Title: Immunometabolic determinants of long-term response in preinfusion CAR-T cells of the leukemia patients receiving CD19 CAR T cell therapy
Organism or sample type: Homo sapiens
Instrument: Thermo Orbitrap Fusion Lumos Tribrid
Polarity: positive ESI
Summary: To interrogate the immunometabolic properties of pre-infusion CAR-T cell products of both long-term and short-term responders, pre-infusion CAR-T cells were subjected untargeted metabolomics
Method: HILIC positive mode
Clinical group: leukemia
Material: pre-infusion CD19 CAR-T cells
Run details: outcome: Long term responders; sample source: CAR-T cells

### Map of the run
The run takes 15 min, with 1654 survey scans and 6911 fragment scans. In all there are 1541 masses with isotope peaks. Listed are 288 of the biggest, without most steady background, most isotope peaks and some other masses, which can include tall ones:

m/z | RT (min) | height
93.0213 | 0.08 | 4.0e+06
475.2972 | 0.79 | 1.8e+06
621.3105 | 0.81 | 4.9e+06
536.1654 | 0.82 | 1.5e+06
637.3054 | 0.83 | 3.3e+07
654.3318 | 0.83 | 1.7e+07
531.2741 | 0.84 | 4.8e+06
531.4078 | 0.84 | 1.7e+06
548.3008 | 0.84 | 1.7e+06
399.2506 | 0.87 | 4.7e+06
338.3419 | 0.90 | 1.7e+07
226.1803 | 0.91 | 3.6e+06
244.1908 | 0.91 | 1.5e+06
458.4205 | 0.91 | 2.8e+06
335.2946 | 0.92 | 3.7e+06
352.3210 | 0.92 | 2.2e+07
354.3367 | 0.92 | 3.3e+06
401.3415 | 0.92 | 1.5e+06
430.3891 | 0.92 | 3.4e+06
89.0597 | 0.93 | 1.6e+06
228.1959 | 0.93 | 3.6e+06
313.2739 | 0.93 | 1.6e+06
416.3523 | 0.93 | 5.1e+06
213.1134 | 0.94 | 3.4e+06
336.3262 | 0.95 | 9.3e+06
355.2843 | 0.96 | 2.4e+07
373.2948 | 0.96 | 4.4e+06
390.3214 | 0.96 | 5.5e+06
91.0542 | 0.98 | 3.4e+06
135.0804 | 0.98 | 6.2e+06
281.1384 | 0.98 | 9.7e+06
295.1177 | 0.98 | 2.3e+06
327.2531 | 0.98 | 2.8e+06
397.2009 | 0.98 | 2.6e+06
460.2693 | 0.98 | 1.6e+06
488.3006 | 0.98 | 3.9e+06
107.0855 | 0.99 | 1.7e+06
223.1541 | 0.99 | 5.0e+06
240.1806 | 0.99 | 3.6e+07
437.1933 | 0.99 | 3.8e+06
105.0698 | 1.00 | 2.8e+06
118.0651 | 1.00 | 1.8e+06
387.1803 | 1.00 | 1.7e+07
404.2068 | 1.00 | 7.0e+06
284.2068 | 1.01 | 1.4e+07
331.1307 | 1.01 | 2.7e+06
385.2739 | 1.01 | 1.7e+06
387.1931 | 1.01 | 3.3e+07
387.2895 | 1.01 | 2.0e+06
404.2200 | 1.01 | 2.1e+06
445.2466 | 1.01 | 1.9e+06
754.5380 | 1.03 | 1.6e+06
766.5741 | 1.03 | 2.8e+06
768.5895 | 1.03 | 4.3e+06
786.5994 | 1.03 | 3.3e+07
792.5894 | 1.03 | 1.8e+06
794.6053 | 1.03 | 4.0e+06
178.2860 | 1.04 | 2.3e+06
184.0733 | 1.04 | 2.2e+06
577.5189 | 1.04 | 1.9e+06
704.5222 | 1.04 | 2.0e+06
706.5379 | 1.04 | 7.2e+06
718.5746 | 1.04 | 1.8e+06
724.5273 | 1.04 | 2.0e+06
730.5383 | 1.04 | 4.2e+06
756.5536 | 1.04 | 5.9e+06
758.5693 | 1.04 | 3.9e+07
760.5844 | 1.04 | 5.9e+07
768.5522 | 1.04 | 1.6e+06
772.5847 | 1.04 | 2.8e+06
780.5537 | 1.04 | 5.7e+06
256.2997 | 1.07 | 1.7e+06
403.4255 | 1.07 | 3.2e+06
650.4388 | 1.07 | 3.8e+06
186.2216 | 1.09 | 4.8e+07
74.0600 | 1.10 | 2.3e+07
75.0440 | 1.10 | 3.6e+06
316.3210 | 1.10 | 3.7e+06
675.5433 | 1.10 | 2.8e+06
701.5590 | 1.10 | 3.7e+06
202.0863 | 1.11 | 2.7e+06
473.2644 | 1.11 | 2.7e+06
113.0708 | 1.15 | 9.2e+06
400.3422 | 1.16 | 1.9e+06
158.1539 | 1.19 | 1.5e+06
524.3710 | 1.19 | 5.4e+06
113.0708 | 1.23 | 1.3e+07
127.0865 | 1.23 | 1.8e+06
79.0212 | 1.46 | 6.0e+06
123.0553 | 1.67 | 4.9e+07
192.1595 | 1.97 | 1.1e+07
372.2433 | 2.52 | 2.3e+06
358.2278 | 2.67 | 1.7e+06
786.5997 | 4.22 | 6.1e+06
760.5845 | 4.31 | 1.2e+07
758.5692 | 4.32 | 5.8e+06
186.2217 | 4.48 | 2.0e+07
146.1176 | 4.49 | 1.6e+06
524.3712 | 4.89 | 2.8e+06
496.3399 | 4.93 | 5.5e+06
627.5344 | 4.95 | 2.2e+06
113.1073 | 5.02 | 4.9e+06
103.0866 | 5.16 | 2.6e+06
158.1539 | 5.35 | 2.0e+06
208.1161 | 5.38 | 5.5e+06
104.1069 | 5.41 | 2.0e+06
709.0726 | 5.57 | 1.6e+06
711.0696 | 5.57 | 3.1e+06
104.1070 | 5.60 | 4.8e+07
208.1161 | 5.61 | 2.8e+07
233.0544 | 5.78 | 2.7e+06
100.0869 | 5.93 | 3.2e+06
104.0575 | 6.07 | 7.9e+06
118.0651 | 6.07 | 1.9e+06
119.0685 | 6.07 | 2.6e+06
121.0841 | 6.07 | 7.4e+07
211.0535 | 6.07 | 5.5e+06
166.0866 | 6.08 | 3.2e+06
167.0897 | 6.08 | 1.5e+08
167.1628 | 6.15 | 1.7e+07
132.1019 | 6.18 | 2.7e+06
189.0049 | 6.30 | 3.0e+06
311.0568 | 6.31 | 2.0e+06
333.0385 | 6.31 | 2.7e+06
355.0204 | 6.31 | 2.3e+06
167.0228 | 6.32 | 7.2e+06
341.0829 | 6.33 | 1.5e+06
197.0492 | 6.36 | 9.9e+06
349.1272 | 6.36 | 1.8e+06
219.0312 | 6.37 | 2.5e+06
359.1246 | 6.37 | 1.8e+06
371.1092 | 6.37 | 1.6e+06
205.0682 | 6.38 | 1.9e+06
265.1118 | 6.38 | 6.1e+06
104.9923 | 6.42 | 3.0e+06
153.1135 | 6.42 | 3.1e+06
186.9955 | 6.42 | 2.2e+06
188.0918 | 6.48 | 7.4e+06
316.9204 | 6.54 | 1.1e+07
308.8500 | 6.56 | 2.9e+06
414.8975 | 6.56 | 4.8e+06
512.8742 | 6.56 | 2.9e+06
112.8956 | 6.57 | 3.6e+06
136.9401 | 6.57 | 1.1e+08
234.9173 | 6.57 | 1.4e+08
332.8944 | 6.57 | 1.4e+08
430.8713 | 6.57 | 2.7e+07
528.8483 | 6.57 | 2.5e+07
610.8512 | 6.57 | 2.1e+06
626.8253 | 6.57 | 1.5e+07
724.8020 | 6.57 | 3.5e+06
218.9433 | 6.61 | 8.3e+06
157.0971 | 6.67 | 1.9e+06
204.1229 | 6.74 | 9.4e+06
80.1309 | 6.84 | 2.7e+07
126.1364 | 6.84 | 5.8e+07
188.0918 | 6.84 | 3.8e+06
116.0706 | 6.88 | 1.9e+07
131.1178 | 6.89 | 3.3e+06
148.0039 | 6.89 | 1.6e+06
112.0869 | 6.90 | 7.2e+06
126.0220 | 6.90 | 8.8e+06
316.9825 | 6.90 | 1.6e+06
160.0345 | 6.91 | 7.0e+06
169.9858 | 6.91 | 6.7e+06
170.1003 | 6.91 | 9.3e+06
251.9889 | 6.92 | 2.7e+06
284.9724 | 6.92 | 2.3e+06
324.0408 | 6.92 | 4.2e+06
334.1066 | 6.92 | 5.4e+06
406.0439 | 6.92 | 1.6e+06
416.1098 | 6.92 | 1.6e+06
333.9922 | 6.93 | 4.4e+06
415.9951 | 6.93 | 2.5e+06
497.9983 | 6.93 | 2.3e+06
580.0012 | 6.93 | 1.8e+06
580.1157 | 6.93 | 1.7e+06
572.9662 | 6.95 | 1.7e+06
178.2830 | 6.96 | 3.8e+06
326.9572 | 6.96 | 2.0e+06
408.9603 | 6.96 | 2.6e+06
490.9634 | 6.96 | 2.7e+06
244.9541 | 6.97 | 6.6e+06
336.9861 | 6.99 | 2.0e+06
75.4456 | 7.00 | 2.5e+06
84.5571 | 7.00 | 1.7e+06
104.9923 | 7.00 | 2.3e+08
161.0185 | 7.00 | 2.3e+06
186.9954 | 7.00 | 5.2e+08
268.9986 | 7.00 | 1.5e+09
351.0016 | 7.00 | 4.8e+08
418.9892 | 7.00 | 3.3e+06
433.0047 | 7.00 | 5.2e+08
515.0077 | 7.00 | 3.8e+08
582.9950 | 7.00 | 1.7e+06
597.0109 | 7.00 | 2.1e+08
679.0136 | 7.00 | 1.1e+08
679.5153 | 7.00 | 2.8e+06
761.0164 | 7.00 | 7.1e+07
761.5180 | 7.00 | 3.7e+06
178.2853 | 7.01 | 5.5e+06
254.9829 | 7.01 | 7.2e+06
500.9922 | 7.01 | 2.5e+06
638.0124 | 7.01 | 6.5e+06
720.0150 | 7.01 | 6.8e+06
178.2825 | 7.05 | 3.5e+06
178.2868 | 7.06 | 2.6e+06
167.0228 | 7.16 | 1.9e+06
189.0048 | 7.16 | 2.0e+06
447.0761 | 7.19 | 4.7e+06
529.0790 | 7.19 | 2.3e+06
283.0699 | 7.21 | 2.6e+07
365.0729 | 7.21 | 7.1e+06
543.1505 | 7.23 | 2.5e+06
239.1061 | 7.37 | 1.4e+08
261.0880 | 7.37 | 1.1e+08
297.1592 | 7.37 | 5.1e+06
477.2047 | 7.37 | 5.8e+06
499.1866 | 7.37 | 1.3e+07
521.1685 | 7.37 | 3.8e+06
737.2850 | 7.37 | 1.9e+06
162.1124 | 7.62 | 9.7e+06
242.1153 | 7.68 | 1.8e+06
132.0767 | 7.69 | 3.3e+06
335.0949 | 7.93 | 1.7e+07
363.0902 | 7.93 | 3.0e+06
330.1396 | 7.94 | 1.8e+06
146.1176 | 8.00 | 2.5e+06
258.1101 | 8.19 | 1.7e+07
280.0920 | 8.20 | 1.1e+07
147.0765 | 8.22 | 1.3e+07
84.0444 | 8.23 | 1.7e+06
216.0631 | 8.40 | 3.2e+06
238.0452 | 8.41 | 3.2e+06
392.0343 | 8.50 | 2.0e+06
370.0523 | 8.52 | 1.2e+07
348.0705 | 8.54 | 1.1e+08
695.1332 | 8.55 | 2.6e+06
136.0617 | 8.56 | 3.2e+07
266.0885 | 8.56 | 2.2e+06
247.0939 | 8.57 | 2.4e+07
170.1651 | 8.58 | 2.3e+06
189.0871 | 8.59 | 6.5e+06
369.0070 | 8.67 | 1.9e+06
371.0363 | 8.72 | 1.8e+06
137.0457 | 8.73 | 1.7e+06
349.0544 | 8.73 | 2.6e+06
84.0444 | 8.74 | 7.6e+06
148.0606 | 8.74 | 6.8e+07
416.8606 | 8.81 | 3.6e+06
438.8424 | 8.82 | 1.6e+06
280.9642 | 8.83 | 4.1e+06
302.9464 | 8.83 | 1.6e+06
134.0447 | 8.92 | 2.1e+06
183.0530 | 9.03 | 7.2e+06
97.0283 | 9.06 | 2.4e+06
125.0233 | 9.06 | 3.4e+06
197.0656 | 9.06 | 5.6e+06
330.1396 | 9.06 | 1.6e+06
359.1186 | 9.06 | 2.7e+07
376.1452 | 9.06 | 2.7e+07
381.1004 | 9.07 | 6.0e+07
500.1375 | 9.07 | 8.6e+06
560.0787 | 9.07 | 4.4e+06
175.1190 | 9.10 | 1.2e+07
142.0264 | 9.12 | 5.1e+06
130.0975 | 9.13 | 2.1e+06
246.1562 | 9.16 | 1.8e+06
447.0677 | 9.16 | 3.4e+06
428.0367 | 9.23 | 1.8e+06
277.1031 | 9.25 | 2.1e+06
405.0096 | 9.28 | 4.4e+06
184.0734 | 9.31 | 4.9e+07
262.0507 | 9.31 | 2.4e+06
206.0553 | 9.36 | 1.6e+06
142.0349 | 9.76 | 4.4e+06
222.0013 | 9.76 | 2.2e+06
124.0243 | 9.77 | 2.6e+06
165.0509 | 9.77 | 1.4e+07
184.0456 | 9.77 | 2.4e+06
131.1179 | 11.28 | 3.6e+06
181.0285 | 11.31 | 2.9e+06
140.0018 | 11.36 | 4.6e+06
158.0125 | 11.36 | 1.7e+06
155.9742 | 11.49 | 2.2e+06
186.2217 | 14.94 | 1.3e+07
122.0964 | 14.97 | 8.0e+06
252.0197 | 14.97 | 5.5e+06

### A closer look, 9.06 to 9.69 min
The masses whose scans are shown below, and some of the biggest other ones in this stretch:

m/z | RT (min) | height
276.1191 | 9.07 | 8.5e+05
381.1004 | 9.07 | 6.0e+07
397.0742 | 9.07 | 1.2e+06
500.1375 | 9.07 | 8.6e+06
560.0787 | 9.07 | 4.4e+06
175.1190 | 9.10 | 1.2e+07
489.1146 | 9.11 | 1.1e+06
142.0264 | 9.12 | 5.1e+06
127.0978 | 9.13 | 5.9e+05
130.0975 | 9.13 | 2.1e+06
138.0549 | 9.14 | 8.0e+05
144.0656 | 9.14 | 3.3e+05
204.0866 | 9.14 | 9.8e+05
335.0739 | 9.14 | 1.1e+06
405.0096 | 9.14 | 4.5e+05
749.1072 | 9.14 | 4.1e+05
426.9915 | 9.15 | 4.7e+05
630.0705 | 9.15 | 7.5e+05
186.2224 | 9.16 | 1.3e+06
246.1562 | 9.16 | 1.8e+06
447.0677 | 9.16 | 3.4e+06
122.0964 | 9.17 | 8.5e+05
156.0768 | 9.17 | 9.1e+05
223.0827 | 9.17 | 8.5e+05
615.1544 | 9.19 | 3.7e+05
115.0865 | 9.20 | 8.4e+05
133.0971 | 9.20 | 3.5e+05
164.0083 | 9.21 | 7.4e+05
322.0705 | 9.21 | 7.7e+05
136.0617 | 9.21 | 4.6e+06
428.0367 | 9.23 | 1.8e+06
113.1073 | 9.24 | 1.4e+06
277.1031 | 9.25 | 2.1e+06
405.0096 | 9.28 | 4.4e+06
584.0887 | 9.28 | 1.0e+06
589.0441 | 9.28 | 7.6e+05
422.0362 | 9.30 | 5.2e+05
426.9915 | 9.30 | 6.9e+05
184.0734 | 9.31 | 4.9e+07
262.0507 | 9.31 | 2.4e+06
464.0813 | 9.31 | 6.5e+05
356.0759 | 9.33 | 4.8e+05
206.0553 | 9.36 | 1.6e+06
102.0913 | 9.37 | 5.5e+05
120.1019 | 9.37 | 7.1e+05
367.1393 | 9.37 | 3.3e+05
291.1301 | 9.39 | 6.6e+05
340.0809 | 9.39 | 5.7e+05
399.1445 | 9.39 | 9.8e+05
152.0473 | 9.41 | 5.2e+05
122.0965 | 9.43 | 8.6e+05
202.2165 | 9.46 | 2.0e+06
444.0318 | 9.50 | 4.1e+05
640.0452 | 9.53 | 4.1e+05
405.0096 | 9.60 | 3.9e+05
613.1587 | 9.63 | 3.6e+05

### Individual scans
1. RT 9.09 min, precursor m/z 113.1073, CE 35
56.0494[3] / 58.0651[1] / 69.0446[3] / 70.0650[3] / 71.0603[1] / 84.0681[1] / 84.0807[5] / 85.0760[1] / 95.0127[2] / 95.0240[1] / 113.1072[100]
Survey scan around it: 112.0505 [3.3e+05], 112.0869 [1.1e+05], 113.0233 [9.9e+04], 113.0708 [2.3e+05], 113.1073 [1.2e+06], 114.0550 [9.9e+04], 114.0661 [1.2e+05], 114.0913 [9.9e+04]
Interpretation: [M+H]+ of C6H12N2. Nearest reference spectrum 1,4-Diazabicyclo[2.2.2]octane, C1CN2CCN1CC2; the fit is partial, so an isomer is as likely.
Peak formulas, by exact mass:
  113.1072: precursor
  84.0807: C5H10N+ (loss of CH3N)
  70.0650: C4H8N+ (loss of C2H5N)
  58.0651: C3H8N+ (loss of C3H5N)
  56.0494: C3H6N+ (loss of C3H7N)

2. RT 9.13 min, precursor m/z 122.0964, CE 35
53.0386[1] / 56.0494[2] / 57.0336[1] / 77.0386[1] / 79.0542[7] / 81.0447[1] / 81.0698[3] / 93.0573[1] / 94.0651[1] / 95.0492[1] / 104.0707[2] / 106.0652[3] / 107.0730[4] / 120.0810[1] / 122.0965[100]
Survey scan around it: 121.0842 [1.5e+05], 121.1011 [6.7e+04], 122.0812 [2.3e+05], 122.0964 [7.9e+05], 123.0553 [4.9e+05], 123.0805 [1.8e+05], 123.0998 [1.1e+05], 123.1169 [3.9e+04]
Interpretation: Composition C8H12N+; not identified further. Class: Pyridines and derivatives.
Peak formulas, by exact mass:
  122.0965: precursor
  107.0730: C7H9N+•
  106.0652: C7H8N+ (loss of CH4)
  94.0651: C6H8N+ (loss of C2H4)
  81.0698: C6H9+ (loss of C2H3N)
  79.0542: C6H7+ (loss of C2H5N)
  77.0386: C6H5+ (loss of C2H7N)
  56.0494: C3H6N+ (loss of C5H6)
  53.0386: C4H5+ (loss of C4H7N)

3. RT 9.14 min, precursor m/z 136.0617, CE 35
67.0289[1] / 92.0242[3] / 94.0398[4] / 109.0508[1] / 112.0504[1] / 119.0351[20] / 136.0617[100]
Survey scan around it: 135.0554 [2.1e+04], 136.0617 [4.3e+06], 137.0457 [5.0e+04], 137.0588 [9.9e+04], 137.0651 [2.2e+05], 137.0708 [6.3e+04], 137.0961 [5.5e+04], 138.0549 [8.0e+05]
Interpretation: Putatively Adenine (C5H5N5, [M+H]+): Nc1ncnc2[nH]cnc12. Class: Organoheterocyclic compounds > Imidazopyrimidines.
Peak formulas, by exact mass:
  136.0617: precursor
  119.0351: C5H3N4+ (loss of NH3)
  109.0508: C4H5N4+ (loss of HCN)
  94.0398: C4H4N3+ (loss of CH2N2)
  92.0242: C4H2N3+ (loss of CH4N2)
  67.0289: C3H3N2+ (loss of C2H3N3)

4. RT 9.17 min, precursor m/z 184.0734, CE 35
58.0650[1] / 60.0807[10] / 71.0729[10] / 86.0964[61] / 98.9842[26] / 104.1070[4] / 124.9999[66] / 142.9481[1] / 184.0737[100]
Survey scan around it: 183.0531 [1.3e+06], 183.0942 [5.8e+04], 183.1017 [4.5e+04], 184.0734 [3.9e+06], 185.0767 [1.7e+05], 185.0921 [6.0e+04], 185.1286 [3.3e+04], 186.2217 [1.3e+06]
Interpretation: Composition C5H15NO4P+; not identified further. May be an in-source fragment.
Peak formulas, by exact mass:
  184.0737: precursor
  124.9999: C2H6O4P+ (loss of C3H9N)
  104.1070: C5H14NO+ (loss of HPO3)
  98.9842: H4O4P+ (loss of C5H11N)
  86.0964: C5H12N+ (loss of H3PO4)
  60.0807: C3H10N+

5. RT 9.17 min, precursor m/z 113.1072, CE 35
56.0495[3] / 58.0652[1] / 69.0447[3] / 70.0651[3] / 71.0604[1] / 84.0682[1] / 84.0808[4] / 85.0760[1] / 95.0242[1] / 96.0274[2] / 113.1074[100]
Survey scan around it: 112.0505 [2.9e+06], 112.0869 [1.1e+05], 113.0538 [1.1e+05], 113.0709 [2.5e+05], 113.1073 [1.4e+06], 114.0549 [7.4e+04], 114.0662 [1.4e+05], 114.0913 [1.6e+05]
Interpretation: Likely 1,4-Diazabicyclo[2.2.2]octane, C1CN2CCN1CC2 (C6H12N2, [M+H]+). Class: Diazinanes.
Ranked candidates for C6H12N2 [M+H]+:
  79% 1,4-Diazabicyclo[2.2.2]octane, C1CN2CCN1CC2
  21% none of these
Peak formulas, by exact mass:
  113.1074: precursor
  85.0760: C4H9N2+ (loss of C2H4)
  84.0808: C5H10N+ (loss of CH3N)
  71.0604: C3H7N2+ (loss of C3H6)
  70.0651: C4H8N+ (loss of C2H5N)
  69.0447: C3H5N2+ (loss of C3H8)
  58.0652: C3H8N+ (loss of C3H5N)
  56.0495: C3H6N+ (loss of C3H7N)

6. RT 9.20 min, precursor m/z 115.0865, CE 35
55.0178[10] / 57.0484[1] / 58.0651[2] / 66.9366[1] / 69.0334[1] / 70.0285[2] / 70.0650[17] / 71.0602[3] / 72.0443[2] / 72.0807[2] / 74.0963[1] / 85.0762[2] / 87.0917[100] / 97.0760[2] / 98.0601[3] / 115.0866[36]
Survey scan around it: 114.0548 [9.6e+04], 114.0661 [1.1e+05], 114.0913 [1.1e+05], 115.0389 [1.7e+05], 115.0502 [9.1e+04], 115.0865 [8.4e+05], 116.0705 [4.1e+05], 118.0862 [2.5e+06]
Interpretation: Composition C5H11N2O+; not identified further.
Peak formulas, by exact mass:
  115.0866: precursor
  87.0917: C4H11N2+ (loss of CO)
  70.0650: C4H8N+ (loss of CH3NO)
  55.0178: C3H3O+ (loss of C2H8N2)

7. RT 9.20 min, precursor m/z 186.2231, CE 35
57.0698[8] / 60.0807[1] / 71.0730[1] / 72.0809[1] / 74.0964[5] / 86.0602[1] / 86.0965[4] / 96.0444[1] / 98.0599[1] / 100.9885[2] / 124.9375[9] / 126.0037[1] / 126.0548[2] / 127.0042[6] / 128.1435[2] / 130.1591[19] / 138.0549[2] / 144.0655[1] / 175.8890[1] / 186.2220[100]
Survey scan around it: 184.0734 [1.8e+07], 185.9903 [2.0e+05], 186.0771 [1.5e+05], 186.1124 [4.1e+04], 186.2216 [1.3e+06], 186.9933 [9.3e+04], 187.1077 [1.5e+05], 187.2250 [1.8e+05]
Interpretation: Composition C12H28N+; not identified further.
Peak formulas, by exact mass:
  186.2220: precursor
  130.1591: C8H20N+ (loss of C4H8)
  128.1435: C8H18N+ (loss of C4H10)
  86.0965: C5H12N+
  74.0964: C4H12N+
  60.0807: C3H10N+
  57.0698: C4H9+

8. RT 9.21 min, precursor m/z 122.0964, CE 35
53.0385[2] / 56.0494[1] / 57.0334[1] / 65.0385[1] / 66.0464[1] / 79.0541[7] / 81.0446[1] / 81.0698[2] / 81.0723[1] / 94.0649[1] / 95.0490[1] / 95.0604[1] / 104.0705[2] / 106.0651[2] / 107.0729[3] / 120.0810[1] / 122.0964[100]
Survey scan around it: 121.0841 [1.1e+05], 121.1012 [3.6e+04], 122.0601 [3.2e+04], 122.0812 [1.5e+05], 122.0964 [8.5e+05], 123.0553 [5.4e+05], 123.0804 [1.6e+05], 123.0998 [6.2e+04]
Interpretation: Composition C8H12N+; not identified further. Class: Pyridines and derivatives.
Peak formulas, by exact mass:
  122.0964: precursor
  107.0729: C7H9N+•
  106.0651: C7H8N+ (loss of CH4)
  94.0649: C6H8N+ (loss of C2H4)
  81.0698: C6H9+ (loss of C2H3N)
  79.0541: C6H7+ (loss of C2H5N)
  65.0385: C5H5+ (loss of C3H7N)
  56.0494: C3H6N+ (loss of C5H6)
  53.0385: C4H5+ (loss of C4H7N)

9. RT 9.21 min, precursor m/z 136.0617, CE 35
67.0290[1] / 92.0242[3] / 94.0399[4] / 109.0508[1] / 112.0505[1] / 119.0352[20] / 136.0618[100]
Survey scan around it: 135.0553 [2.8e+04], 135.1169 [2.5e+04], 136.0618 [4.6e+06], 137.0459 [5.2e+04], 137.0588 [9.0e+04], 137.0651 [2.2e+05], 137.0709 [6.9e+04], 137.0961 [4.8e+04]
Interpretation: Adenine, C5H5N5, [M+H]+, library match (level 2). SMILES Nc1ncnc2[nH]cnc12. Compound class: Organoheterocyclic compounds / Imidazopyrimidines.
Peak formulas, by exact mass:
  136.0618: precursor
  119.0352: C5H3N4+ (loss of NH3)
  109.0508: C4H5N4+ (loss of HCN)
  94.0399: C4H4N3+ (loss of CH2N2)
  92.0242: C4H2N3+ (loss of CH4N2)
  67.0290: C3H3N2+ (loss of C2H3N3)

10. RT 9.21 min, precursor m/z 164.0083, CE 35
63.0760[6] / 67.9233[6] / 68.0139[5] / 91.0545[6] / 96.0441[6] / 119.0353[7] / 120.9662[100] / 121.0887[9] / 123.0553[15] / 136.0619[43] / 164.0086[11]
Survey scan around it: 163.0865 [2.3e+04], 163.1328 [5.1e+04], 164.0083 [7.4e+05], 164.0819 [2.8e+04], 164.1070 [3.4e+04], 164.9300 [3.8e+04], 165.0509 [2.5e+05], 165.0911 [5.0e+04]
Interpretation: Ethanolamine phosphate, NCCOP(=O)(O)O; C2H8NO4P, [M+Na]+. No standard was run. Class: Organic phosphoric acids and derivatives.
Ranked candidates for C2H8NO4P [M+Na]+:
  95% Ethanolamine phosphate, NCCOP(=O)(O)O
  5% none of these
Peak formulas, by exact mass:
  164.0086: precursor
  120.9662: H3NaO4P+ (loss of C2H5N)

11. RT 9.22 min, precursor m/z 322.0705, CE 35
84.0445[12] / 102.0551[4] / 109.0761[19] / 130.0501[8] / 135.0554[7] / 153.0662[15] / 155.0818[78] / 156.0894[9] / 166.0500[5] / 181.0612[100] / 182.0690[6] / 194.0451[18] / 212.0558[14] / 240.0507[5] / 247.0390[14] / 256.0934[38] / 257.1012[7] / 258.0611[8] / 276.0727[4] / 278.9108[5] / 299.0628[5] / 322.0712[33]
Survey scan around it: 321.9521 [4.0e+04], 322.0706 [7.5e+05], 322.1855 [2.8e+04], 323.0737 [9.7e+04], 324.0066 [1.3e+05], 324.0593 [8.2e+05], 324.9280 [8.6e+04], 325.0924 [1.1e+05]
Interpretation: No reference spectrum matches. Ranked ion formulas (unconfirmed): C10H16N3O7S+ 0.62. The first would be C10H15N3O7S as [M+H]+. Assuming C10H16N3O7S+: assigned ions: 258.0611 C10H12NO7+, 256.0934 C10H14N3O5+, 247.0390 C8H11N2O5S+, 240.0507 C10H10NO6+, 212.0558 C9H10NO5+, 194.0451 C9H8NO4+, 181.0612 C8H9N2O3+, 166.0500 C8H8NO3+, 155.0818 C7H11N2O2+, 153.0662 C7H9N2O2+, 135.0554 C7H7N2O+, 130.0501 C5H8NO3+, 109.0761 C6H9N2+, 84.0445 C4H6NO+. Precursor loses C2H5NO2 to 247.0390.

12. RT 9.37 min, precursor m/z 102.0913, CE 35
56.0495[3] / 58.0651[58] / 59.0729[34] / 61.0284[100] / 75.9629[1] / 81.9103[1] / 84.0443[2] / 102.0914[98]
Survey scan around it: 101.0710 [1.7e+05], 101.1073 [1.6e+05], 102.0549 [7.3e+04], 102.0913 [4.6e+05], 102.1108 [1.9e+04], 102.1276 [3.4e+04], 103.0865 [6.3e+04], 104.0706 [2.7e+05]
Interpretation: Composition C5H12NO+; not identified further. May be an in-source fragment.

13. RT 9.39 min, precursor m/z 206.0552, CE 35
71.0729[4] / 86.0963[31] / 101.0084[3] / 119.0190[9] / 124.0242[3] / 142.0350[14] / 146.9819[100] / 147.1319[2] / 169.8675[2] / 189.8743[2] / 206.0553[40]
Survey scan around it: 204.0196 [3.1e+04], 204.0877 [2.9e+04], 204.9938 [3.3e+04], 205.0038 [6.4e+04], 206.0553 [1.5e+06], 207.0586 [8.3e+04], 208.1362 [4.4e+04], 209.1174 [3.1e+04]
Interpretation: This mass peaks at the same time as that of scan 4, and together they fit one molecule, C5H14NO4P, as [M+H]+ there and [M+Na]+ here. Likely Phosphocholine, C[N+](C)(C)CCOP(=O)([O-])O (C5H14NO4P, [M+Na]+).
Ranked candidates for C5H14NO4P [M+Na]+:
  82% Phosphocholine, C[N+](C)(C)CCOP(=O)([O-])O
  18% none of these
Peak formulas, by exact mass:
  206.0553: precursor
  146.9819: C2H5NaO4P+ (loss of C3H9N)
  86.0963: C5H12N+

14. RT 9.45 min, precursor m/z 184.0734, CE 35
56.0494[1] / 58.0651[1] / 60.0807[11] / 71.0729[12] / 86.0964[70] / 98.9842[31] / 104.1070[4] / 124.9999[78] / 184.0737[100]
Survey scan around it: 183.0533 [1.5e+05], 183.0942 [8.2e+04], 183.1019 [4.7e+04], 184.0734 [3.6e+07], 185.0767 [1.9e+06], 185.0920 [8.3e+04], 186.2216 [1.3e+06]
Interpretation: Elutes with scan 13, and the two masses fit one molecule, C5H14NO4P, as [M+Na]+ there and [M+H]+ here. So this ion is probably C5H15NO4P+.
Peak formulas, by exact mass:
  184.0737: precursor
  124.9999: C2H6O4P+ (loss of C3H9N)
  104.1070: C5H14NO+ (loss of HPO3)
  98.9842: H4O4P+ (loss of C5H11N)
  86.0964: C5H12N+ (loss of H3PO4)
  60.0807: C3H10N+

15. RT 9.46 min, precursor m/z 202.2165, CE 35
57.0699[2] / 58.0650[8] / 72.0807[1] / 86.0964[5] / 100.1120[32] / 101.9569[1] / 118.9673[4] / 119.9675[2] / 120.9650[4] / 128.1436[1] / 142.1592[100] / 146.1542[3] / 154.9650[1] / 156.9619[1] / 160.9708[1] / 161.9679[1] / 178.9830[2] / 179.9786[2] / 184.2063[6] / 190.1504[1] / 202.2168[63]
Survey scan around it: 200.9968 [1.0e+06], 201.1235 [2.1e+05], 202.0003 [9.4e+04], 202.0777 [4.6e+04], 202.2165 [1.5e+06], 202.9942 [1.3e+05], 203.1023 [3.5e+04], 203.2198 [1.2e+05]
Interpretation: Ion C12H28NO+, likely [M+H]+ of C12H27NO; structure open.
Ranked candidates for C12H27NO [M+H]+:
  15% 4-(dibutylamino)butan-2-ol, CCCCN(CCCC)CCC(C)O (in silico)
  85% none of these
Peak formulas, by exact mass:
  202.2168: precursor
  184.2063: C12H26N+ (loss of H2O)
  142.1592: C9H20N+ (loss of C3H8O)
  100.1120: C6H14N+
  86.0964: C5H12N+
  58.0650: C3H8N+

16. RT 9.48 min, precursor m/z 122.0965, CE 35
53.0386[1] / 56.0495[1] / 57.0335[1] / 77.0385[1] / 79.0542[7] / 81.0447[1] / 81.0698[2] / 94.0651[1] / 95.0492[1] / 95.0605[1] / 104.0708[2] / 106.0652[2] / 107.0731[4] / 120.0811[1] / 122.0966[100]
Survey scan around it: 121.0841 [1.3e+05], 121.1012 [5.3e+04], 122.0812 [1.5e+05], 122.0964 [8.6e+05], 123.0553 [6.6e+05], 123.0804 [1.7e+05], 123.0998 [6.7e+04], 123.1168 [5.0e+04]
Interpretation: Ion C8H12N+, likely [M+H]+ of C8H11N; structure open. Class: Pyridines and derivatives.
Ranked candidates for C8H11N [M+H]+:
  41% 2,4,6-Trimethylpyridine, Cc1cc(C)nc(C)c1
  6% 2,3,6-trimethylpyridine, Cc1ccc(C)c(C)n1
  53% none of these
Peak formulas, by exact mass:
  122.0966: precursor
  107.0731: C7H9N+•
  106.0652: C7H8N+ (loss of CH4)
  94.0651: C6H8N+ (loss of C2H4)
  81.0698: C6H9+ (loss of C2H3N)
  79.0542: C6H7+ (loss of C2H5N)
  77.0385: C6H5+ (loss of C2H7N)
  56.0495: C3H6N+ (loss of C5H6)
  53.0386: C4H5+ (loss of C4H7N)

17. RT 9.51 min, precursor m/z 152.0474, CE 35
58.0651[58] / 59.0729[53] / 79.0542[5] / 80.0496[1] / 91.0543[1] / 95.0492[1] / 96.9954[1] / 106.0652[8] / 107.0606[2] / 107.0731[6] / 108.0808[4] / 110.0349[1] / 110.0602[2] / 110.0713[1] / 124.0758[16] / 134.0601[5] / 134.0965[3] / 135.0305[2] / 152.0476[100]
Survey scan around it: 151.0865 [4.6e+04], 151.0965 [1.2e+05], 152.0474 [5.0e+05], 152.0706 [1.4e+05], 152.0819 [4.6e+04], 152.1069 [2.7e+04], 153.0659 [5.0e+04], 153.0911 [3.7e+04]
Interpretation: Composition C6H11KNO+; not identified further. Another ion of the same compound would help confirm this.
Peak formulas, by exact mass:
  152.0476: precursor
  79.0542: C6H7+
  58.0651: C3H8N+ (loss of C3H3KO)

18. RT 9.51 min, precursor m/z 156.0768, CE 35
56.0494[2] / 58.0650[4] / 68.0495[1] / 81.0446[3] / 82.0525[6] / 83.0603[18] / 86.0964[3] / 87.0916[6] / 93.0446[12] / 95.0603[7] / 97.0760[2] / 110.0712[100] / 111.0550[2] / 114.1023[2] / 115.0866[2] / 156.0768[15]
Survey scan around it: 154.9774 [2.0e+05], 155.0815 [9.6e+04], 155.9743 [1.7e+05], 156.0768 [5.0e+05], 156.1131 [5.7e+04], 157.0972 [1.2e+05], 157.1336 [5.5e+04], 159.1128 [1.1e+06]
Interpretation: Level 2: histidine | C6H9N3O2 | [M+H]+ | NC(Cc1cnc[nH]1)C(=O)O No standard was run, so an isomer is possible. (Carboxylic acids and derivatives).
Peak formulas, by exact mass:
  156.0768: precursor
  111.0550: C5H7N2O+ (loss of CH3NO)
  110.0712: C5H8N3+ histidine immonium
  95.0603: C5H7N2+ (loss of CH3NO2)
  93.0446: C5H5N2+ (loss of CH5NO2)
  83.0603: C4H7N2+ from *Cc1cnc[nH]1
  81.0446: C4H5N2+ from *Cc1cnc[nH]1
  68.0495: C4H6N+ (loss of C2H4N2O2)
  56.0494: C3H6N+

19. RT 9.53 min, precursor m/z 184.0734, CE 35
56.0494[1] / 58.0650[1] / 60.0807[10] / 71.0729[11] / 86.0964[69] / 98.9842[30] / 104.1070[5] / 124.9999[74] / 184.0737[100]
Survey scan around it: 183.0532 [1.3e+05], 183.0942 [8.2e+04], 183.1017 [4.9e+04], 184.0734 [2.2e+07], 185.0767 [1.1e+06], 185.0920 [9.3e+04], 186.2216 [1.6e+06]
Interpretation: Appears at about the same time as scan 13, and the two masses fit one molecule, C5H14NO4P, as [M+Na]+ there and [M+H]+ here. That would make the ion C5H15NO4P+.
Peak formulas, by exact mass:
  184.0737: precursor
  124.9999: C2H6O4P+ (loss of C3H9N)
  104.1070: C5H14NO+ (loss of HPO3)
  98.9842: H4O4P+ (loss of C5H11N)
  86.0964: C5H12N+ (loss of H3PO4)
  60.0807: C3H10N+

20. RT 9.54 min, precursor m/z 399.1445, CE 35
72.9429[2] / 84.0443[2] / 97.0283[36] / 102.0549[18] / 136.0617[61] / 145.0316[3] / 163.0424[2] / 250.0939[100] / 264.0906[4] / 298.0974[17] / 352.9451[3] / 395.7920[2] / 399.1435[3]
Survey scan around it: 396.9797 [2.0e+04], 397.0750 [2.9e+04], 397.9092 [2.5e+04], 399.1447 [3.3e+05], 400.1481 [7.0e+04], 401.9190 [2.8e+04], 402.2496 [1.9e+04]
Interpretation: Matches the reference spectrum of S-adenosyl-L-methionine. Formula C15H22N6O5S, ion [M+H]+, structure Nc1ncnc2c1ncn2C1OC(C[S+](C)CCC(N)C(=O)[O-])C(O)C1O. (5-deoxyribonucleosides).
Peak formulas, by exact mass:
  399.1435: precursor
  298.0974: C11H16N5O3S+
  250.0939: C10H12N5O3+ from *CC1OC(n2cnc3c(N)ncnc32)C(O)C1O
  136.0617: C5H6N5+ protonated adenine
  102.0549: C4H8NO2+
  97.0283: C5H5O2+

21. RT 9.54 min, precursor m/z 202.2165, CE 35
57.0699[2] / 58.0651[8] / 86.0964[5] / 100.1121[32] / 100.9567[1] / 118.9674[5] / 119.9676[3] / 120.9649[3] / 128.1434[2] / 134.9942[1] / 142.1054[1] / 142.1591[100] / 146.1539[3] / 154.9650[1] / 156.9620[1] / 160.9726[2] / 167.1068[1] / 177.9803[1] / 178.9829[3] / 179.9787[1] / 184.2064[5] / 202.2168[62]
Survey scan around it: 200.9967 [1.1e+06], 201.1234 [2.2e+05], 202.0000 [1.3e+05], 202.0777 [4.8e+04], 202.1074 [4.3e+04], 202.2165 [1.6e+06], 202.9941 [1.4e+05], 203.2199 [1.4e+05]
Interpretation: Ion C12H28NO+, likely [M+H]+ of C12H27NO; structure open. Class: Organonitrogen compounds.
Ranked candidates for C12H27NO [M+H]+:
  15% 4-(dibutylamino)butan-2-ol, CCCCN(CCCC)CCC(C)O (in silico)
  85% none of these
Peak formulas, by exact mass:
  202.2168: precursor
  184.2064: C12H26N+ (loss of H2O)
  142.1591: C9H20N+ (loss of C3H8O)
  100.1121: C6H14N+
  86.0964: C5H12N+
  58.0651: C3H8N+

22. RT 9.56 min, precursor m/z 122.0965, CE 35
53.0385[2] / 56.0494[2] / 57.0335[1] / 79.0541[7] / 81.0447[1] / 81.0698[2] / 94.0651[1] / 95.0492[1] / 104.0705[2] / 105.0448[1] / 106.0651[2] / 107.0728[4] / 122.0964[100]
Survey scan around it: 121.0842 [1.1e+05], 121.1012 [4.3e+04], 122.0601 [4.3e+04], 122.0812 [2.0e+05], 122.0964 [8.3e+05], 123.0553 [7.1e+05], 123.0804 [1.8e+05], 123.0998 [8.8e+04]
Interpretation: Composition C8H12N+; not identified further. Class: Pyridines and derivatives.
Peak formulas, by exact mass:
  122.0964: precursor
  107.0728: C7H9N+•
  106.0651: C7H8N+ (loss of CH4)
  94.0651: C6H8N+ (loss of C2H4)
  81.0698: C6H9+ (loss of C2H3N)
  79.0541: C6H7+ (loss of C2H5N)
  56.0494: C3H6N+ (loss of C5H6)
  53.0385: C4H5+ (loss of C4H7N)

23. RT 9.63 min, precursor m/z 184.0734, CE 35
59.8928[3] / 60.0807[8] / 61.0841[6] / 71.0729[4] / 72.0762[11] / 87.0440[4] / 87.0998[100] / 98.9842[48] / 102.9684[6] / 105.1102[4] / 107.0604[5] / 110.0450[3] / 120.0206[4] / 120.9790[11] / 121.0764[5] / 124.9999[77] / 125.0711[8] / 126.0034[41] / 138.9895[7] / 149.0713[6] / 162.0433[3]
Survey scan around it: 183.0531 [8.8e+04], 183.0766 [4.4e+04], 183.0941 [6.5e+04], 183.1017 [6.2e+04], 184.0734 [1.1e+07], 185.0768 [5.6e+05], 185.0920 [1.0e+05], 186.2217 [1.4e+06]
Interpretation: This mass peaks at the same time as that of scan 13, and the two masses fit one molecule, C5H14NO4P, as [M+Na]+ there and [M+H]+ here. The ion is then C5H15NO4P+.

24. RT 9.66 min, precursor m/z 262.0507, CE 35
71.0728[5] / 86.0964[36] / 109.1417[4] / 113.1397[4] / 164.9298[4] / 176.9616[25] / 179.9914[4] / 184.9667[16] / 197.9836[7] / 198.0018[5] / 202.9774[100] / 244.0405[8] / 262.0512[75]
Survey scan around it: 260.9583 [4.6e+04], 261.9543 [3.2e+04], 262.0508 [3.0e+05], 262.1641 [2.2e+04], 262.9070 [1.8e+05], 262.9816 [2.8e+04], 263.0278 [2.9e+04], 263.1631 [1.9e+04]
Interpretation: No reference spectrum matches. Ranked ion formulas (unconfirmed): C10H14Cl2N3O+ 0.45; C9H14ClN3O2P+ 0.21; C6H17NO6PS+ 0.16. Precursor loses C3H9N to 202.9774.

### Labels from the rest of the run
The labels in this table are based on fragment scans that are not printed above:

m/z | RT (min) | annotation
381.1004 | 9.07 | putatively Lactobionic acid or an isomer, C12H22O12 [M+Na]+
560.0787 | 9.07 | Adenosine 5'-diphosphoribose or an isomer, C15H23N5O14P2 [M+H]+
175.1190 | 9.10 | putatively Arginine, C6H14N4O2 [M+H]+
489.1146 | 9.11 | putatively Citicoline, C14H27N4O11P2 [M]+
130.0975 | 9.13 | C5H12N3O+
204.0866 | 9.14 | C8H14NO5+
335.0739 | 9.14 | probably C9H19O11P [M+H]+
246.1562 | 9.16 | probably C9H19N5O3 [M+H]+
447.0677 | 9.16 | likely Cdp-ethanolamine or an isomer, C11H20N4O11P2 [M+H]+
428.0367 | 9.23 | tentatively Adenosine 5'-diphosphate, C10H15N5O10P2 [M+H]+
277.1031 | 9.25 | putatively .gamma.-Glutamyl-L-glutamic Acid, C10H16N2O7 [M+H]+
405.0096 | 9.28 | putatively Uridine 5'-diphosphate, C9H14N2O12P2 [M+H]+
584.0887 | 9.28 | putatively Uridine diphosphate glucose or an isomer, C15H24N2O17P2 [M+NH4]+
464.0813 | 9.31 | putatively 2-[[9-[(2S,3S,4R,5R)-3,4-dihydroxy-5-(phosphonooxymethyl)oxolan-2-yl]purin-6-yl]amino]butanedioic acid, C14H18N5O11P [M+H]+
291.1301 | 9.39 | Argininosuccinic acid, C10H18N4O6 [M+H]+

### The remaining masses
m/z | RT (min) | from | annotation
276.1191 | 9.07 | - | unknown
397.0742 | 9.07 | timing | probably [M+K]+ of the molecule that gives 381.1004 (putatively Lactobionic acid or an isomer)
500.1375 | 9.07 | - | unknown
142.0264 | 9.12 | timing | probably [M+H]+ of the molecule that gives 164.0083 (Ethanolamine phosphate)
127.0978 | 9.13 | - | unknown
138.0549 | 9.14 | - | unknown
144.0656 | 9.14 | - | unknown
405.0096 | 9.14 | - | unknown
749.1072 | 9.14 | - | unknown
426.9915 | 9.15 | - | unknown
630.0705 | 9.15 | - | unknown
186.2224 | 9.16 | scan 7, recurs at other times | C12H28N+ (perhaps background, or a peak's tail)
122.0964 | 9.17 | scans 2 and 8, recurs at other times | C8H12N+ (perhaps background, or a peak's tail)
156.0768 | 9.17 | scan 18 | putatively histidine, C6H9N3O2 [M+H]+
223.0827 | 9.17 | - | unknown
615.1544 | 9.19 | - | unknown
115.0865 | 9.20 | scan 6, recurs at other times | C5H11N2O+ (perhaps background, or a peak's tail)
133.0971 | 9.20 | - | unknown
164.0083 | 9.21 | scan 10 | Ethanolamine phosphate, C2H8NO4P [M+Na]+
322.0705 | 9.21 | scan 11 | unknown
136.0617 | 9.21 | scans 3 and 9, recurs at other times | putatively Adenine, C5H5N5 [M+H]+ (perhaps background, or a peak's tail)
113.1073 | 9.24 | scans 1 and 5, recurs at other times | likely 1,4-Diazabicyclo[2.2.2]octane, C6H12N2 [M+H]+, usually a lab contaminant (perhaps background, or a peak's tail)
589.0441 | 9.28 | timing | probably [M+Na]+ of the molecule that gives 584.0887 (putatively Uridine diphosphate glucose or an isomer)
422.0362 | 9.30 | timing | probably [M+NH4]+ of the molecule that gives 405.0096 (putatively Uridine 5'-diphosphate)
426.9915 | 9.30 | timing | probably [M+Na]+ of the molecule that gives 405.0096 (putatively Uridine 5'-diphosphate)
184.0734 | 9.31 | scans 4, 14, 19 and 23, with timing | probably [M+H]+ of the molecule that gives 206.0553 (likely Phosphocholine)
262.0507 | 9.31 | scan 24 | unknown
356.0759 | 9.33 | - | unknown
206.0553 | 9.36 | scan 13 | likely Phosphocholine, C5H14NO4P [M+Na]+
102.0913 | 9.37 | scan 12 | probably C5H12NO+
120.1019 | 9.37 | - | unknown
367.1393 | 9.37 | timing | probably [2M+H]+ of the molecule that gives 206.0553 (likely Phosphocholine)
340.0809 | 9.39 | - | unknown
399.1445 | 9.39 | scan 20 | putatively S-adenosyl-L-methionine, C15H22N6O5S [M+H]+
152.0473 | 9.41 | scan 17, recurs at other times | probably C6H11KNO+ (perhaps background, or a peak's tail)
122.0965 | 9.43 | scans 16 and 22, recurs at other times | probably C8H11N [M+H]+ (perhaps background, or a peak's tail)
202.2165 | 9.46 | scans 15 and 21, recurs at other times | probably C12H27NO [M+H]+ (perhaps background, or a peak's tail)
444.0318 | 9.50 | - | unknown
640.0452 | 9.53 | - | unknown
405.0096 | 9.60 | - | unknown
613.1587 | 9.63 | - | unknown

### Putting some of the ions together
- At 9.07 min, 2 masses probably come from one molecule, putatively Lactobionic acid or an isomer (C12H22O12): 381.1004 [M+Na]+ and 397.0742 [M+K]+.
- At 9.21 min, 2 masses probably come from one molecule, Ethanolamine phosphate (C2H8NO4P): 164.0083 [M+Na]+ and 142.0264 [M+H]+.
- At 9.28 min, 3 masses probably come from one molecule, putatively Uridine 5'-diphosphate (C9H14N2O12P2): 405.0096 [M+H]+, 426.9915 [M+Na]+ and 422.0362 [M+NH4]+.
- At 9.28 min, 2 masses probably come from one molecule, putatively Uridine diphosphate glucose or an isomer (C15H24N2O17P2): 584.0887 [M+NH4]+ and 589.0441 [M+Na]+.
- At 9.36 min, 3 masses probably come from one molecule, likely Phosphocholine (C5H14NO4P): 206.0553 [M+Na]+, 184.0734 [M+H]+ and 367.1393 [2M+H]+.